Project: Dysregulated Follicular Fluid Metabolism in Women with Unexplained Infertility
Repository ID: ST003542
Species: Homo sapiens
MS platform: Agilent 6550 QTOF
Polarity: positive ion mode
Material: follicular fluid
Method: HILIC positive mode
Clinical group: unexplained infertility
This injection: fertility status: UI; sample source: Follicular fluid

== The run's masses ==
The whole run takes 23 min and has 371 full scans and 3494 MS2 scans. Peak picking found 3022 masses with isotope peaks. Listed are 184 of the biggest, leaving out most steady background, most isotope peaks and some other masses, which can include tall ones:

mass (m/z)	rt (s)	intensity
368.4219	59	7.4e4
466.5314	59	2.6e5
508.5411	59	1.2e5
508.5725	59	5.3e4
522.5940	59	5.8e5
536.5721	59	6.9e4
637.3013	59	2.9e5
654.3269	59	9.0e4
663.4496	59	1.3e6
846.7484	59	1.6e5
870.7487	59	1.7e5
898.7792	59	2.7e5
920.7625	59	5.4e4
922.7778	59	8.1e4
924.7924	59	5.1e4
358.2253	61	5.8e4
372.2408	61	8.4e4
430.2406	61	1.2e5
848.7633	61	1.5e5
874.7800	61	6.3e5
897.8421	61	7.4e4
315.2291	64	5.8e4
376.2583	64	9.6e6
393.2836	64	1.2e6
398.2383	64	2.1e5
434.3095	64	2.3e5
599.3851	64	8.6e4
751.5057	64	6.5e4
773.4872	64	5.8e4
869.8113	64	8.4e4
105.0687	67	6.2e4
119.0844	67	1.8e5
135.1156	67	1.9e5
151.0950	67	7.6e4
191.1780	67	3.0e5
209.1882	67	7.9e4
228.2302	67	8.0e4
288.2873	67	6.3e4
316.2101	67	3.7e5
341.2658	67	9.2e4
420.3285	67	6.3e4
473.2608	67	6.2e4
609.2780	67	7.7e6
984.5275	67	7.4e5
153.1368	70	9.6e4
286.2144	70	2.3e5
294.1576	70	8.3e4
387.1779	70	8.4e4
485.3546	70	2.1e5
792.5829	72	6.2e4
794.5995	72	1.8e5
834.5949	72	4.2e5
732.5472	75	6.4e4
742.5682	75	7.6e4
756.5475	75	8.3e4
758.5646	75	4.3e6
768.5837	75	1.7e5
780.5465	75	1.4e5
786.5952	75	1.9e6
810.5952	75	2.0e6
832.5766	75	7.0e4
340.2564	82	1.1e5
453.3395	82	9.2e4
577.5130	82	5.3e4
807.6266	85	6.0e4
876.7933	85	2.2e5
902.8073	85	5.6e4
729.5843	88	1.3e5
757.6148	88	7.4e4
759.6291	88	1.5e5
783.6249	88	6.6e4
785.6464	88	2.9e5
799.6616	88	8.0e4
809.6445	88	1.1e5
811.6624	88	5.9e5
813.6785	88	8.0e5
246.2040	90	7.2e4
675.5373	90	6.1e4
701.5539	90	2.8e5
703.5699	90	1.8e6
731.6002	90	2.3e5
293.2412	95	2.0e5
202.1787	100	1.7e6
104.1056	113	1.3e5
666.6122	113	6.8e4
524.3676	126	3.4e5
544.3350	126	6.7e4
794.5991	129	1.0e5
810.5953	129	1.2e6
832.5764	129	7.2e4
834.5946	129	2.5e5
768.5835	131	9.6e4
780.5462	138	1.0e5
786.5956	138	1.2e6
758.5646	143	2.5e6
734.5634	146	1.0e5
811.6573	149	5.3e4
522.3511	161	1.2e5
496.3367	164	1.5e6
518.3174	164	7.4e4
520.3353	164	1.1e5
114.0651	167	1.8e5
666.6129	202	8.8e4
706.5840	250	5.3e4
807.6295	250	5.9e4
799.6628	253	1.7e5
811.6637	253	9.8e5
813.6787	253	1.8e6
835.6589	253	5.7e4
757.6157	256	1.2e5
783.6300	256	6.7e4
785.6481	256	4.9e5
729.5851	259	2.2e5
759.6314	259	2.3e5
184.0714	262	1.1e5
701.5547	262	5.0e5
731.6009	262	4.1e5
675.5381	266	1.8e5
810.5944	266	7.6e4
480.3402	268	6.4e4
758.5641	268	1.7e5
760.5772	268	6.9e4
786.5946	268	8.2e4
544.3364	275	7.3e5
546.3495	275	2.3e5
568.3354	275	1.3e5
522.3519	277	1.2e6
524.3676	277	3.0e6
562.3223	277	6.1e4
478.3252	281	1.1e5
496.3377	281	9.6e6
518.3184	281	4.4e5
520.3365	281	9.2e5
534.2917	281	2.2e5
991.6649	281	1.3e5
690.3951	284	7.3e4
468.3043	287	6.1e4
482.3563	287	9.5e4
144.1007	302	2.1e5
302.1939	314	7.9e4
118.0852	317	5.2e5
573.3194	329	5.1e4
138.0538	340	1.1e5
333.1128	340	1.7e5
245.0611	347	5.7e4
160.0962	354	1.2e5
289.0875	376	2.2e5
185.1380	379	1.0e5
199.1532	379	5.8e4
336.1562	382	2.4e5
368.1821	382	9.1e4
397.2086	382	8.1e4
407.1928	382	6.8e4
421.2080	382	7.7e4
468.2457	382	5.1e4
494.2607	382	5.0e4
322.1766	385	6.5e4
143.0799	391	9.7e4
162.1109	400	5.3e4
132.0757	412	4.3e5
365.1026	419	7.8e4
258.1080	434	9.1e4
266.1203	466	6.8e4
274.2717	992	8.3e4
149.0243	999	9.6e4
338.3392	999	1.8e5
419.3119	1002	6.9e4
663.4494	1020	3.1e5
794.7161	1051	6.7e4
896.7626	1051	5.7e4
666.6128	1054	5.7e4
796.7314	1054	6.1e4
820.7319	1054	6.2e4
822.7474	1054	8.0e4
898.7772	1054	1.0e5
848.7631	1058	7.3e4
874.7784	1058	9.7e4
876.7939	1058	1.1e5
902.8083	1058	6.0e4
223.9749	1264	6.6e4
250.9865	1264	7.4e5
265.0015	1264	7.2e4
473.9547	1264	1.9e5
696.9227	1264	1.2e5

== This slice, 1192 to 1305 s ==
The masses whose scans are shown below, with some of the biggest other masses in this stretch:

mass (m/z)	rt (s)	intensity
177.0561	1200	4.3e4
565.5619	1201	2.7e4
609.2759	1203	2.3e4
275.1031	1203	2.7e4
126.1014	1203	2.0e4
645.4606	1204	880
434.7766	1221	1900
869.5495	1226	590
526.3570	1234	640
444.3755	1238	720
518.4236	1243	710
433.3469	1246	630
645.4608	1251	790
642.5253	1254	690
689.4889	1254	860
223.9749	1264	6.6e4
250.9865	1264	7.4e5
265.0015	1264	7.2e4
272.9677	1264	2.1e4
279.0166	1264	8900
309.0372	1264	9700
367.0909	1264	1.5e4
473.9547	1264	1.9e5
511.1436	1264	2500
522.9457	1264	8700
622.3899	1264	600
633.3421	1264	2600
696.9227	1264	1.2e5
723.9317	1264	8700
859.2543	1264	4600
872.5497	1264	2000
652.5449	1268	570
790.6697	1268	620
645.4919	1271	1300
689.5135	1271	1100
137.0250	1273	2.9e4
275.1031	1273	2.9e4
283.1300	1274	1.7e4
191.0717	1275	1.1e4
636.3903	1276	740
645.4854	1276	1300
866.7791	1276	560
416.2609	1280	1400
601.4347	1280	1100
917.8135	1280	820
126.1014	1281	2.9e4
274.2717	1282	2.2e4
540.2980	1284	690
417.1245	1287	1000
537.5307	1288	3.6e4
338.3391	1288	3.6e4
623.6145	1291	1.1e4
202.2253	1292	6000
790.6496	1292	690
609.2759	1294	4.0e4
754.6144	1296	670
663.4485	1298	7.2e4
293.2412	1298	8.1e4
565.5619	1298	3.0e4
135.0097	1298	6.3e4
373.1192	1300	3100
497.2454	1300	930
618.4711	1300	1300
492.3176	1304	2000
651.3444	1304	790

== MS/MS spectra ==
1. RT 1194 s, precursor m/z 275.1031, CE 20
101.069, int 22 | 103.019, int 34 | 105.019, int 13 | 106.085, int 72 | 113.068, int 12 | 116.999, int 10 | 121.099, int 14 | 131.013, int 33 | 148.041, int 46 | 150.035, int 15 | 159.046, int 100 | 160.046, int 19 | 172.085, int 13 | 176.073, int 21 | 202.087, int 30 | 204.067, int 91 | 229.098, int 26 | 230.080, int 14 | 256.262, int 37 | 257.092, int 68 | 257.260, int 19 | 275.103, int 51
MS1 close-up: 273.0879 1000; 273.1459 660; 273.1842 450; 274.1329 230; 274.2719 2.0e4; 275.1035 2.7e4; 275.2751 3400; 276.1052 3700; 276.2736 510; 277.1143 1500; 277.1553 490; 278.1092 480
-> Mass differences fit H2O to 257.092, CH3NO to 230.080, CH2O2 to 229.098. Ranked ion formulas (unconfirmed): C11H19N2O4S+, score 0.56. The first would be C11H18N2O4S as [M+H]+. If C11H19N2O4S+: peaks explained: 257.092 C11H17N2O3S+, 229.098 C10H17N2O2S+, 204.067 C8H14NO3S+, 202.087 C9H16NO2S+, 159.046 C7H11O2S+, 148.041 C5H10NO2S+, 121.099 C9H13+, 116.999 C4H5O2S+, 106.085 C4H12NO2+, 103.019 C4H7OS+, 101.069 C4H9N2O+. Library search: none.

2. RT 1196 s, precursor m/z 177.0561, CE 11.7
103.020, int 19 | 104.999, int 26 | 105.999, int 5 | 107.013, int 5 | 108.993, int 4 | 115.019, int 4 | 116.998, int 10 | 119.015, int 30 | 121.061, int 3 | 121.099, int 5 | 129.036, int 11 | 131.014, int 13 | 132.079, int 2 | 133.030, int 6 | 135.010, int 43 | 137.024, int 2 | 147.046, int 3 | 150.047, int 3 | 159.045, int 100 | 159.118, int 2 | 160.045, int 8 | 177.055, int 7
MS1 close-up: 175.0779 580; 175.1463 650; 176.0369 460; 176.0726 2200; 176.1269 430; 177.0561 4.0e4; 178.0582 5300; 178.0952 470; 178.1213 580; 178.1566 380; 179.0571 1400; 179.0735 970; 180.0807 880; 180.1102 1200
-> Probably not a sample metabolite as such: aluminium adduct ion, AlC5H12NO4+. Confidence 0.73.

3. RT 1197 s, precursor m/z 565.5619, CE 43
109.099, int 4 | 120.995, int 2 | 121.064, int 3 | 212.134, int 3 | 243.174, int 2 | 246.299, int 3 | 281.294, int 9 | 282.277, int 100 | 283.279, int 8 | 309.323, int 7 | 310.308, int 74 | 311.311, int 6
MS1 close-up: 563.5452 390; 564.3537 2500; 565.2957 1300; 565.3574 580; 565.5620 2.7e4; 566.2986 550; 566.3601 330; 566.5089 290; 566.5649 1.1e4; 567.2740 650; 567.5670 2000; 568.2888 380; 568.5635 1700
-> [M+H]+ of C36H72N2O2; probably N-[2-(hexadecanoylamino)ethyl]octadecanamide, CCCCCCCCCCCCCCCCCC(=O)NCCNC(=O)CCCCCCCCCCCCCCC or a near isomer. Confidence 0.72.
Assigned peaks:
  m/z 310.308 C20H40NO+
  m/z 309.323 C20H41N2+
  m/z 282.277 C18H36NO+

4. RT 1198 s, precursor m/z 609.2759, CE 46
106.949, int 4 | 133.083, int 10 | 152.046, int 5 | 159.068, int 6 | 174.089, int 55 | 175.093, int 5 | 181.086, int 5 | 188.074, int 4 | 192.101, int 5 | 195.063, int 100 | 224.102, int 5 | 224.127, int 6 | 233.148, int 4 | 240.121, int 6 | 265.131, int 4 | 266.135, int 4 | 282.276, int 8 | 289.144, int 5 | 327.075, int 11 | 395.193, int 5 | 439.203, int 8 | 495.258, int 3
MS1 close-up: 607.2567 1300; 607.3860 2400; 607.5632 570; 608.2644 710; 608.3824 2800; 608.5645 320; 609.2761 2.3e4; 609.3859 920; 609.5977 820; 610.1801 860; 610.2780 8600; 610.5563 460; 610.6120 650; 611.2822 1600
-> [M+H]+ of C33H40N2O9, probably Reserpine, COC(=O)C1C2CC3c4[nH]c5cc(OC)ccc5c4CCN3CC2CC(OC(=O)c2cc(OC)c(OC)c(OC)c2)C1OC. Confidence 0.73.
Ranked candidates for C33H40N2O9 [M+H]+:
  Reserpine, COC(=O)C1C2CC3c4[nH]c5cc(OC)ccc5c4CCN3CC2CC(OC(=O)c2cc(OC)c(OC)c(OC)c2)C1OC: 73%
  Methoserpidine, COC(=O)C1C2CC3c4[nH]c5ccc(OC)cc5c4CCN3CC2CC(OC(=O)c2cc(OC)c(OC)c(OC)c2)C1OC: 19%
  not listed: 8%
Assigned peaks:
  m/z 439.203 C21H31N2O8+ loss of C12H10O
  m/z 395.193 C23H27N2O4+
  m/z 265.131 C17H17N2O+
  m/z 240.121 C12H18NO4+
  m/z 195.063 C10H11O4+ (*C(=O)c1cc(OC)c(OC)c(OC)c1)
  m/z 174.089 C11H12NO+

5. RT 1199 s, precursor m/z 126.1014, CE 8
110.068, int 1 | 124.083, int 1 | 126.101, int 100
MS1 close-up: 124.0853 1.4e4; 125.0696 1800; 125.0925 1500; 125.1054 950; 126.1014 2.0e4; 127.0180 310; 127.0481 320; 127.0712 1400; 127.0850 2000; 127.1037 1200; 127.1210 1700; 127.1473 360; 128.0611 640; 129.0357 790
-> Best ion formula, uncertain: C6H12N3+. This scan alone may not settle the call.

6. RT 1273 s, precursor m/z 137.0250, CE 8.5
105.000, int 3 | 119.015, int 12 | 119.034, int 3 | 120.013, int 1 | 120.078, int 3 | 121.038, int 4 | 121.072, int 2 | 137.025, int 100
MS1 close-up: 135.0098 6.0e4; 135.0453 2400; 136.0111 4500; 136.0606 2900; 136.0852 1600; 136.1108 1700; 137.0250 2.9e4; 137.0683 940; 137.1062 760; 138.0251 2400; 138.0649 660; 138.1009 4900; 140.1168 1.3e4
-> Mass differences fit H2O to 119.015. No confident formula. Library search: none.

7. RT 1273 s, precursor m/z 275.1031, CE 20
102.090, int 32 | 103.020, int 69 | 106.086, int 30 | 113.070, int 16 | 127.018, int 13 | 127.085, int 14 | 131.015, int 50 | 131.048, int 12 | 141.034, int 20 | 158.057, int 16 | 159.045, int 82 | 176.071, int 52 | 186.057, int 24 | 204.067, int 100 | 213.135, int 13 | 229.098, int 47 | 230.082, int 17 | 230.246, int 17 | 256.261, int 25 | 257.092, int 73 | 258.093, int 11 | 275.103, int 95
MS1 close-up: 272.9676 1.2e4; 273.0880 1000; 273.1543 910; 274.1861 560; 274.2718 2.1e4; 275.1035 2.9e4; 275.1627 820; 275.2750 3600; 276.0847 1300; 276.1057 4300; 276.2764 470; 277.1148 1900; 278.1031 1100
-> Mass differences fit H2O to 257.092, CH3NO to 230.082, CH2O2 to 229.098. Ranked ion formulas (unconfirmed): C11H19N2O4S+, score 0.62. The first would be C11H18N2O4S as [M+H]+. If C11H19N2O4S+: assigned product ions: 257.092 C11H17N2O3S+, 230.082 C10H16NO3S+, 229.098 C10H17N2O2S+, 204.067 C8H14NO3S+, 186.057 C8H12NO2S+, 176.071 C7H14NO2S+, 159.045 C7H11O2S+, 131.048 C9H7O+, 131.015 C5H7O2S+, 127.085 C6H11N2O+, 113.070 C5H9N2O+, 103.020 C4H7OS+, 102.090 C5H12NO+. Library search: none.

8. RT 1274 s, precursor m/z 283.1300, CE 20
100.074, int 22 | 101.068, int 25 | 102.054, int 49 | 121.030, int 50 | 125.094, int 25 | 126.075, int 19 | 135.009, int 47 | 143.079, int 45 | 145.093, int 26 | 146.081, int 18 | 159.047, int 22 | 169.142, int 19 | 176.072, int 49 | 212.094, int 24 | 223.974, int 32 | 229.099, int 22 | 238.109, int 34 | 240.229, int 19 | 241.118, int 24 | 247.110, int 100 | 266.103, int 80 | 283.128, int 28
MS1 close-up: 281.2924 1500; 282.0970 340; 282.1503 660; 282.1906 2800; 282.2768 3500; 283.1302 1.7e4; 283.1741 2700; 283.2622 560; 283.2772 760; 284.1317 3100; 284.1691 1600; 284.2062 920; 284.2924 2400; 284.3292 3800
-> Ion C10H23N2O5S+, likely [M+H]+ of C10H22N2O5S; structure open. Confidence 0.73.
Assigned peaks:
  m/z 283.128 C10H23N2O5S+ (precursor)
  m/z 266.103 C10H20NO5S+ loss of NH3
  m/z 241.118 C8H21N2O4S+ loss of C2H2O
  m/z 238.109 C9H20NO4S+ loss of CH3NO
  m/z 229.099 C10H17N2O2S+ loss of 3 H2O
  m/z 212.094 C7H18NO4S+ loss of C3H5NO
  m/z 176.072 C7H14NO2S+ loss of C3H9NO3
  m/z 146.081 C9H10N2+•
  m/z 143.079 C6H11N2O2+
  m/z 135.009 C4H7O3S+ loss of C6H16N2O2
  m/z 125.094 C8H13O+
  m/z 121.030 C4H9O2S+ loss of C6H14N2O3
  m/z 102.054 C4H8NO2+ loss of C6H15NO3S
  m/z 100.074 C5H10NO+ loss of C5H13NO4S

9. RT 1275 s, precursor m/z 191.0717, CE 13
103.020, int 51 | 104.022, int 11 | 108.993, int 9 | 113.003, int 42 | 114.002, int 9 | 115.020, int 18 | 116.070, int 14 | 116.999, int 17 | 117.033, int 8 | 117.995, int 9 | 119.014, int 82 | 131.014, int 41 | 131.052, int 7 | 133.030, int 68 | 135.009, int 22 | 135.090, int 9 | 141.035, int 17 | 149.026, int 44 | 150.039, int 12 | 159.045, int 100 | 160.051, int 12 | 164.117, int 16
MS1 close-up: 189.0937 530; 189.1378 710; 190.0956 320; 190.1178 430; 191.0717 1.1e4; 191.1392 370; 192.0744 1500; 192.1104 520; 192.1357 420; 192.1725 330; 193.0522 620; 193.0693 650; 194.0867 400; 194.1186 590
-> Mass differences fit CH4O to 159.045, C3H6 to 149.026, C4H8 to 135.009. No confident formula. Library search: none.

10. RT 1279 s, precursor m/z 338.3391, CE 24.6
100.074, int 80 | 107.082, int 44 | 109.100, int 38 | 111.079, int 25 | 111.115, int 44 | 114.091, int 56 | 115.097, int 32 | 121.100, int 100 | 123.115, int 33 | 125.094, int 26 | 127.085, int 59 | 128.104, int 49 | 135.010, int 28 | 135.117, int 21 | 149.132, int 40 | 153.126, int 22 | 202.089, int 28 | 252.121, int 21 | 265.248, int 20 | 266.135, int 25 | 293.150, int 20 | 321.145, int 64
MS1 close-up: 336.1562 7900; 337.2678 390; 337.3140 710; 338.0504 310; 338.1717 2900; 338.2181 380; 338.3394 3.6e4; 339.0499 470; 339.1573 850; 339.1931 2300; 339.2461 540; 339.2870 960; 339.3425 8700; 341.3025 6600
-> The ion is C22H44NO+. Much of the strong signal is not assigned to this ion.

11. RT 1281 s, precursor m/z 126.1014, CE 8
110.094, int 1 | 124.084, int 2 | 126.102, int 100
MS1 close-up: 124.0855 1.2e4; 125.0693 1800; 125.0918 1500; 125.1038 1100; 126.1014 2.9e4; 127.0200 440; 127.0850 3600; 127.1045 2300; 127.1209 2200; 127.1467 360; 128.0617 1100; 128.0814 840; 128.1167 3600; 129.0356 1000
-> The ion is C6H12N3+. This scan alone may not settle the call.

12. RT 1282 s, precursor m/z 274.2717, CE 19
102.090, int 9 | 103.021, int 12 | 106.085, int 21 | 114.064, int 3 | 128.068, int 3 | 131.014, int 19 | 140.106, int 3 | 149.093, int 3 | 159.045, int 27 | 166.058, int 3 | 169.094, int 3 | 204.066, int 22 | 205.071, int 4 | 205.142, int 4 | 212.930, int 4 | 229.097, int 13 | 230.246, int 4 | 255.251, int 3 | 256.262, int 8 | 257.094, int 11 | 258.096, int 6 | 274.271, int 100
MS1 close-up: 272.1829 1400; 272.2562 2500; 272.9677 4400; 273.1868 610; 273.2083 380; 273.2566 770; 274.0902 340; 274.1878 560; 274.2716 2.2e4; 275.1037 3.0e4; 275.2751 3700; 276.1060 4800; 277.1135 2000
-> Ion C16H36NO2+, likely [M+H]+ of C16H35NO2; structure open.

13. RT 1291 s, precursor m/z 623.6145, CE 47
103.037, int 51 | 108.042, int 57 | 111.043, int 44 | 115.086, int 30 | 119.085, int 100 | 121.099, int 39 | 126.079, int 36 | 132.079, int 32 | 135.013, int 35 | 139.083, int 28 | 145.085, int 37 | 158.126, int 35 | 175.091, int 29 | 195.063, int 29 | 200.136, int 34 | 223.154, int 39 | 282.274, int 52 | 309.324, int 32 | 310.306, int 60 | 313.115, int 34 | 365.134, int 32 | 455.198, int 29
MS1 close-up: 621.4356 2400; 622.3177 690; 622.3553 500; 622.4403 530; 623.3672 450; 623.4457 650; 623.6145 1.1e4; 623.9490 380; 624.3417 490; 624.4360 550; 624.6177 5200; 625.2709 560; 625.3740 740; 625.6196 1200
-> Low-mass fragments fit 119.085 C9H11+, 115.086 C5H11N2O+, 111.043 C6H7O2+, 103.037 C4H7O3+. No confident formula. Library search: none.

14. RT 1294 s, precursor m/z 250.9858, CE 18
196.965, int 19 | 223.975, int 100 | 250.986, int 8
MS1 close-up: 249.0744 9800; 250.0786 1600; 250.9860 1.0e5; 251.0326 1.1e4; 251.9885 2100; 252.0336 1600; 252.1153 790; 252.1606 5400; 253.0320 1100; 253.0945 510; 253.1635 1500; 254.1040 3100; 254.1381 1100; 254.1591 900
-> Likely inorganic or metal-containing ion. This scan alone may not settle the call. Confidence 0.78.

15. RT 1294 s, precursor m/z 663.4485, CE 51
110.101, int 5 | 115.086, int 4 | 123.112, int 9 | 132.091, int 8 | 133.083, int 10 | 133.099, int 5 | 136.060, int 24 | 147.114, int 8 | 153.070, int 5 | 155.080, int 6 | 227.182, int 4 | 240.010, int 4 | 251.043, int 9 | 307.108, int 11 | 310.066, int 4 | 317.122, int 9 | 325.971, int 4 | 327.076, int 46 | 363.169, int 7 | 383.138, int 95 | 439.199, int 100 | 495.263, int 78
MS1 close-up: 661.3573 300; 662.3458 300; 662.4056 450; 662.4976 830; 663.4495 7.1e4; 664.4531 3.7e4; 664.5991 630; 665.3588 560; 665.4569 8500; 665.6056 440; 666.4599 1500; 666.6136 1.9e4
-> Low-mass fragments fit 155.080 C7H11N2O2+, 136.060 C5H6N5+. Possible markers: 136.060 (protonated adenine). No confident formula. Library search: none.

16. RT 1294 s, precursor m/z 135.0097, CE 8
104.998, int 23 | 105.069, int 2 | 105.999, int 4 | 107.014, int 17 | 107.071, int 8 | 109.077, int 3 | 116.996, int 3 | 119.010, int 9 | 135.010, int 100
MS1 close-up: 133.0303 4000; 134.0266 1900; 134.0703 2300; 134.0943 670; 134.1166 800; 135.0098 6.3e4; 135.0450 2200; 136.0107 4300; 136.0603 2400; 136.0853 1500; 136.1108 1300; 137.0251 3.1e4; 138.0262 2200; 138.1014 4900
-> Mass differences fit CO to 107.014, CH2O to 104.998. No confident formula. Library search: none.

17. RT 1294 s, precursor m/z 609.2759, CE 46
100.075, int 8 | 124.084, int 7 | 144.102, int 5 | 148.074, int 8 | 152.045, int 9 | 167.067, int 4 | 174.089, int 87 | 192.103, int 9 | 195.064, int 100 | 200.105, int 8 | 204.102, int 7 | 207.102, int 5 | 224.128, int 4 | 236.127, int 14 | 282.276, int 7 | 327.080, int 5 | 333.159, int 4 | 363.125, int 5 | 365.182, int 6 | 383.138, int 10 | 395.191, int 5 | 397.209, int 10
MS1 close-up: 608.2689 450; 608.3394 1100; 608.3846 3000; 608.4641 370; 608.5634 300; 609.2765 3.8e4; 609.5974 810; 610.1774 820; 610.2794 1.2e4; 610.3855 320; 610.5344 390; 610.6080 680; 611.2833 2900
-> The ion is C33H41N2O9+.

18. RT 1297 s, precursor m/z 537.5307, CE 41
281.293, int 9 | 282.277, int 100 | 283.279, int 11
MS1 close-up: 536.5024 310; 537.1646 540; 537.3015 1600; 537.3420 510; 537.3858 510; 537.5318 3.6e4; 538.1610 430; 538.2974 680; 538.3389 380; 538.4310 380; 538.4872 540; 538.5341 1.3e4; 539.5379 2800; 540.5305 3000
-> Tentatively N-[2-(hexadecanoylamino)ethyl]hexadecanamide, CCCCCCCCCCCCCCCC(=O)NCCNC(=O)CCCCCCCCCCCCCCC or a related isomer (C34H68N2O2, [M+H]+). Confidence 0.67. Class: Fatty Acyls.
Assigned peaks:
  m/z 282.277 C18H36NO+

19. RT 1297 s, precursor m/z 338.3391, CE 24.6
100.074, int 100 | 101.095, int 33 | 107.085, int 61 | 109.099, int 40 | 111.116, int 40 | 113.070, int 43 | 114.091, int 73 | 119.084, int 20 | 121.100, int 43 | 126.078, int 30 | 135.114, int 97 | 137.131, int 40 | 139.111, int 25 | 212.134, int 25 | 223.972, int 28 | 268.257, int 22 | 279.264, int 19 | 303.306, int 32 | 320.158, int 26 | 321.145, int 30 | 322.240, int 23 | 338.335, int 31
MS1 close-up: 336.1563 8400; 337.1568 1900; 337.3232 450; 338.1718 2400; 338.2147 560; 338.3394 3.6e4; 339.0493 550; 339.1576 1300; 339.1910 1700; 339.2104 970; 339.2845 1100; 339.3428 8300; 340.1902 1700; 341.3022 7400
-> Best ion formula, uncertain: C22H44NO+. Confidence 0.90.
Assigned peaks:
  m/z 338.335 C22H44NO+ (precursor)
  m/z 279.264 C19H35O+ loss of C3H9N
  m/z 139.111 C9H15O+ loss of C13H29N
  m/z 137.131 C10H17+
  m/z 135.114 C10H15+
  m/z 121.100 C9H13+
  m/z 119.084 C9H11+
  m/z 114.091 C6H12NO+
  m/z 111.116 C8H15+
  m/z 109.099 C8H13+
  m/z 107.085 C8H11+
  m/z 101.095 C6H13O+
  m/z 100.074 C5H10NO+

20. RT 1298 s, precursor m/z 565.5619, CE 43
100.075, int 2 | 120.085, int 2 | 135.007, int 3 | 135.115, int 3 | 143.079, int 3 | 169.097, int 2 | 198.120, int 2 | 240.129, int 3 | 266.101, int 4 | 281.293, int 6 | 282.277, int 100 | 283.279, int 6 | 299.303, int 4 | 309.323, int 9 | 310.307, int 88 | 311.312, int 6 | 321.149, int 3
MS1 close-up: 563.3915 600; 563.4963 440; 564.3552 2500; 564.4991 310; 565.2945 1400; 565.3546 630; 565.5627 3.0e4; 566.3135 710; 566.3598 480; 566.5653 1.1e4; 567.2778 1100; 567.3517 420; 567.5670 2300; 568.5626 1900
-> [M+H]+ of C36H72N2O2; probably N-[2-(hexadecanoylamino)ethyl]octadecanamide, CCCCCCCCCCCCCCCCCC(=O)NCCNC(=O)CCCCCCCCCCCCCCC or a near isomer. Confidence 0.72.
Assigned peaks:
  m/z 310.307 C20H40NO+
  m/z 309.323 C20H41N2+
  m/z 299.303 C18H39N2O+
  m/z 282.277 C18H36NO+
  m/z 281.293 C18H37N2+

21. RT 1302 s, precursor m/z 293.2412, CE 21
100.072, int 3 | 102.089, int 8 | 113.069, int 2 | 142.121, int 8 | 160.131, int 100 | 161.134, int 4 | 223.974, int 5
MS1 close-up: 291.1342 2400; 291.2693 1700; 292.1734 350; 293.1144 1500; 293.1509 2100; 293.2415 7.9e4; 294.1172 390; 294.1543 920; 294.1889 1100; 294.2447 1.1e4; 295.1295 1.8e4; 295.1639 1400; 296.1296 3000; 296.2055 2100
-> Edetol, CC(O)CN(CCN(CC(C)O)CC(C)O)CC(C)O or a close isomer (C14H32N2O4, [M+H]+). Confidence 0.95.
Ranked candidates for C14H32N2O4 [M+H]+:
  Edetol, CC(O)CN(CCN(CC(C)O)CC(C)O)CC(C)O: 47%
  not listed: 53%
Assigned peaks:
  m/z 160.131 C8H18NO2+ loss of C6H15NO2
  m/z 142.121 C8H16NO+
  m/z 102.089 C5H12NO+ loss of C9H21NO3

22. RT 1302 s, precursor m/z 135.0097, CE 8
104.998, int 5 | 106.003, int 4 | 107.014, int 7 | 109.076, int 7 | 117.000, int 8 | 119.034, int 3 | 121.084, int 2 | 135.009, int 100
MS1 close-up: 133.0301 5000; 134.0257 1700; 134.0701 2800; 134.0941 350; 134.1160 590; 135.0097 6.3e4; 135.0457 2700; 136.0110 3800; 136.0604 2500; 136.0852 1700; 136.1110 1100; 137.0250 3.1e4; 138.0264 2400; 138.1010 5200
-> Mass differences fit H2O to 117.000, CO to 107.014. No confident formula. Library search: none.

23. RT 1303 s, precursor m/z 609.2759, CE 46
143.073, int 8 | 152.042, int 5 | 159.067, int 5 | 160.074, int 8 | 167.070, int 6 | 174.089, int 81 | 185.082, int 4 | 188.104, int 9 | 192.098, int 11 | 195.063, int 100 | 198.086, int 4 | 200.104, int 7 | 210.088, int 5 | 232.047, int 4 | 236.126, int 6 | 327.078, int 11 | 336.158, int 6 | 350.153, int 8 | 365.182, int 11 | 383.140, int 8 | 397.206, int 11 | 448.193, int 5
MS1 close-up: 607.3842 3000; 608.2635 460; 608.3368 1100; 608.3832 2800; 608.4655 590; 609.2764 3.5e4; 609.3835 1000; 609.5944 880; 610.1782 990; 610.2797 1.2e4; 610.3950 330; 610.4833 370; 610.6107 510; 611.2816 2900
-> Reserpine, COC(=O)C1C2CC3c4[nH]c5cc(OC)ccc5c4CCN3CC2CC(OC(=O)c2cc(OC)c(OC)c(OC)c2)C1OC or a close isomer (C33H40N2O9, [M+H]+). Confidence 0.95.
Ranked candidates for C33H40N2O9 [M+H]+:
  Reserpine, COC(=O)C1C2CC3c4[nH]c5cc(OC)ccc5c4CCN3CC2CC(OC(=O)c2cc(OC)c(OC)c(OC)c2)C1OC: 39%
  Methoserpidine, COC(=O)C1C2CC3c4[nH]c5ccc(OC)cc5c4CCN3CC2CC(OC(=O)c2cc(OC)c(OC)c(OC)c2)C1OC: 9%
  not listed: 52%
Assigned peaks:
  m/z 397.206 C20H31NO7+•
  m/z 383.140 C17H23N2O8+
  m/z 365.182 C22H25N2O3+
  m/z 236.126 C13H18NO3+
  m/z 195.063 C10H11O4+
  m/z 188.104 C12H14NO+
  m/z 174.089 C11H12NO+
  m/z 160.074 C10H10NO+

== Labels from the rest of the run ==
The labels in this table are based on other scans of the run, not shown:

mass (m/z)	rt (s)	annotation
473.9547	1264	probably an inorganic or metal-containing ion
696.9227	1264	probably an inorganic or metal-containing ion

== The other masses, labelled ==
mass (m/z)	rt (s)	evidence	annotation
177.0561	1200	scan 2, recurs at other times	probably an aluminium adduct ion (perhaps background, or a peak's tail)
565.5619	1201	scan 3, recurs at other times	likely N-[2-(hexadecanoylamino)ethyl]octadecanamide or an isomer, C36H72N2O2 [M+H]+, usually a lab contaminant (perhaps background, or a peak's tail)
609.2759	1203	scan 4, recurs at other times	likely Reserpine, C33H40N2O9 [M+H]+, often an added standard (perhaps background, or a peak's tail)
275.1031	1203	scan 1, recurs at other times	unknown (perhaps background, or a peak's tail)
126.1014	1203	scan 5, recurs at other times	tentatively C6H12N3+ (perhaps background, or a peak's tail)
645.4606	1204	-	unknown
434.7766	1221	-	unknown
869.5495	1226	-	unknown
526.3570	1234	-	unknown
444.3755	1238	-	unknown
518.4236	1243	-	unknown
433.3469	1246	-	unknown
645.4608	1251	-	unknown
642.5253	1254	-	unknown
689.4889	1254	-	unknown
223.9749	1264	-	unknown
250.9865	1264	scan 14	probably an inorganic or metal-containing ion
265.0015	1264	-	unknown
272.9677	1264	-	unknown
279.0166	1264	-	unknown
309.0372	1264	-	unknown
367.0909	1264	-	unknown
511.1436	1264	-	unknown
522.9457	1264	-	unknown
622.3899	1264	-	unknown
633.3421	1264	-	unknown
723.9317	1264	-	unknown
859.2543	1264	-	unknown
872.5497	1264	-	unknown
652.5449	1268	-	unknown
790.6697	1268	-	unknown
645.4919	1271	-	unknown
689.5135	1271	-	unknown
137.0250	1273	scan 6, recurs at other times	unknown (perhaps background, or a peak's tail)
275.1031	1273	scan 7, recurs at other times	unknown (perhaps background, or a peak's tail)
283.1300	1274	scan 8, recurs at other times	probably C10H22N2O5S [M+H]+ (perhaps background, or a peak's tail)
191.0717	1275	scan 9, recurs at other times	unknown (perhaps background, or a peak's tail)
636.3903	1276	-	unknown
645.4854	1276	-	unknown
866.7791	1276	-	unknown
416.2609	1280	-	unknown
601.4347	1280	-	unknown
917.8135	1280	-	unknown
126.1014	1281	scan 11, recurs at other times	probably C6H12N3+ (perhaps background, or a peak's tail)
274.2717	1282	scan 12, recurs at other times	probably C16H35NO2 [M+H]+ (perhaps background, or a peak's tail)
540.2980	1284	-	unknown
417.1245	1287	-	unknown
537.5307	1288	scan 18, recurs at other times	tentatively N-[2-(hexadecanoylamino)ethyl]hexadecanamide or an isomer, C34H68N2O2 [M+H]+, usually a lab contaminant (perhaps background, or a peak's tail)
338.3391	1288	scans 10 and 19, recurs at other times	probably C22H44NO+ (the spectrum may be mixed) (perhaps background, or a peak's tail)
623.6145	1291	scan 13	unknown
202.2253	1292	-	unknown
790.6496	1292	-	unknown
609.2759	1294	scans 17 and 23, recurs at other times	Reserpine or an isomer, C33H40N2O9 [M+H]+, often an added standard (perhaps background, or a peak's tail)
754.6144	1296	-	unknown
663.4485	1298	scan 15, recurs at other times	unknown (perhaps background, or a peak's tail)
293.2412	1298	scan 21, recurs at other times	Edetol or an isomer, C14H32N2O4 [M+H]+, usually a lab contaminant (perhaps background, or a peak's tail)
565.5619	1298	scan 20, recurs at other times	likely N-[2-(hexadecanoylamino)ethyl]octadecanamide or an isomer, C36H72N2O2 [M+H]+, usually a lab contaminant (perhaps background, or a peak's tail)
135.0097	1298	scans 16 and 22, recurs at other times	unknown (perhaps background, or a peak's tail)
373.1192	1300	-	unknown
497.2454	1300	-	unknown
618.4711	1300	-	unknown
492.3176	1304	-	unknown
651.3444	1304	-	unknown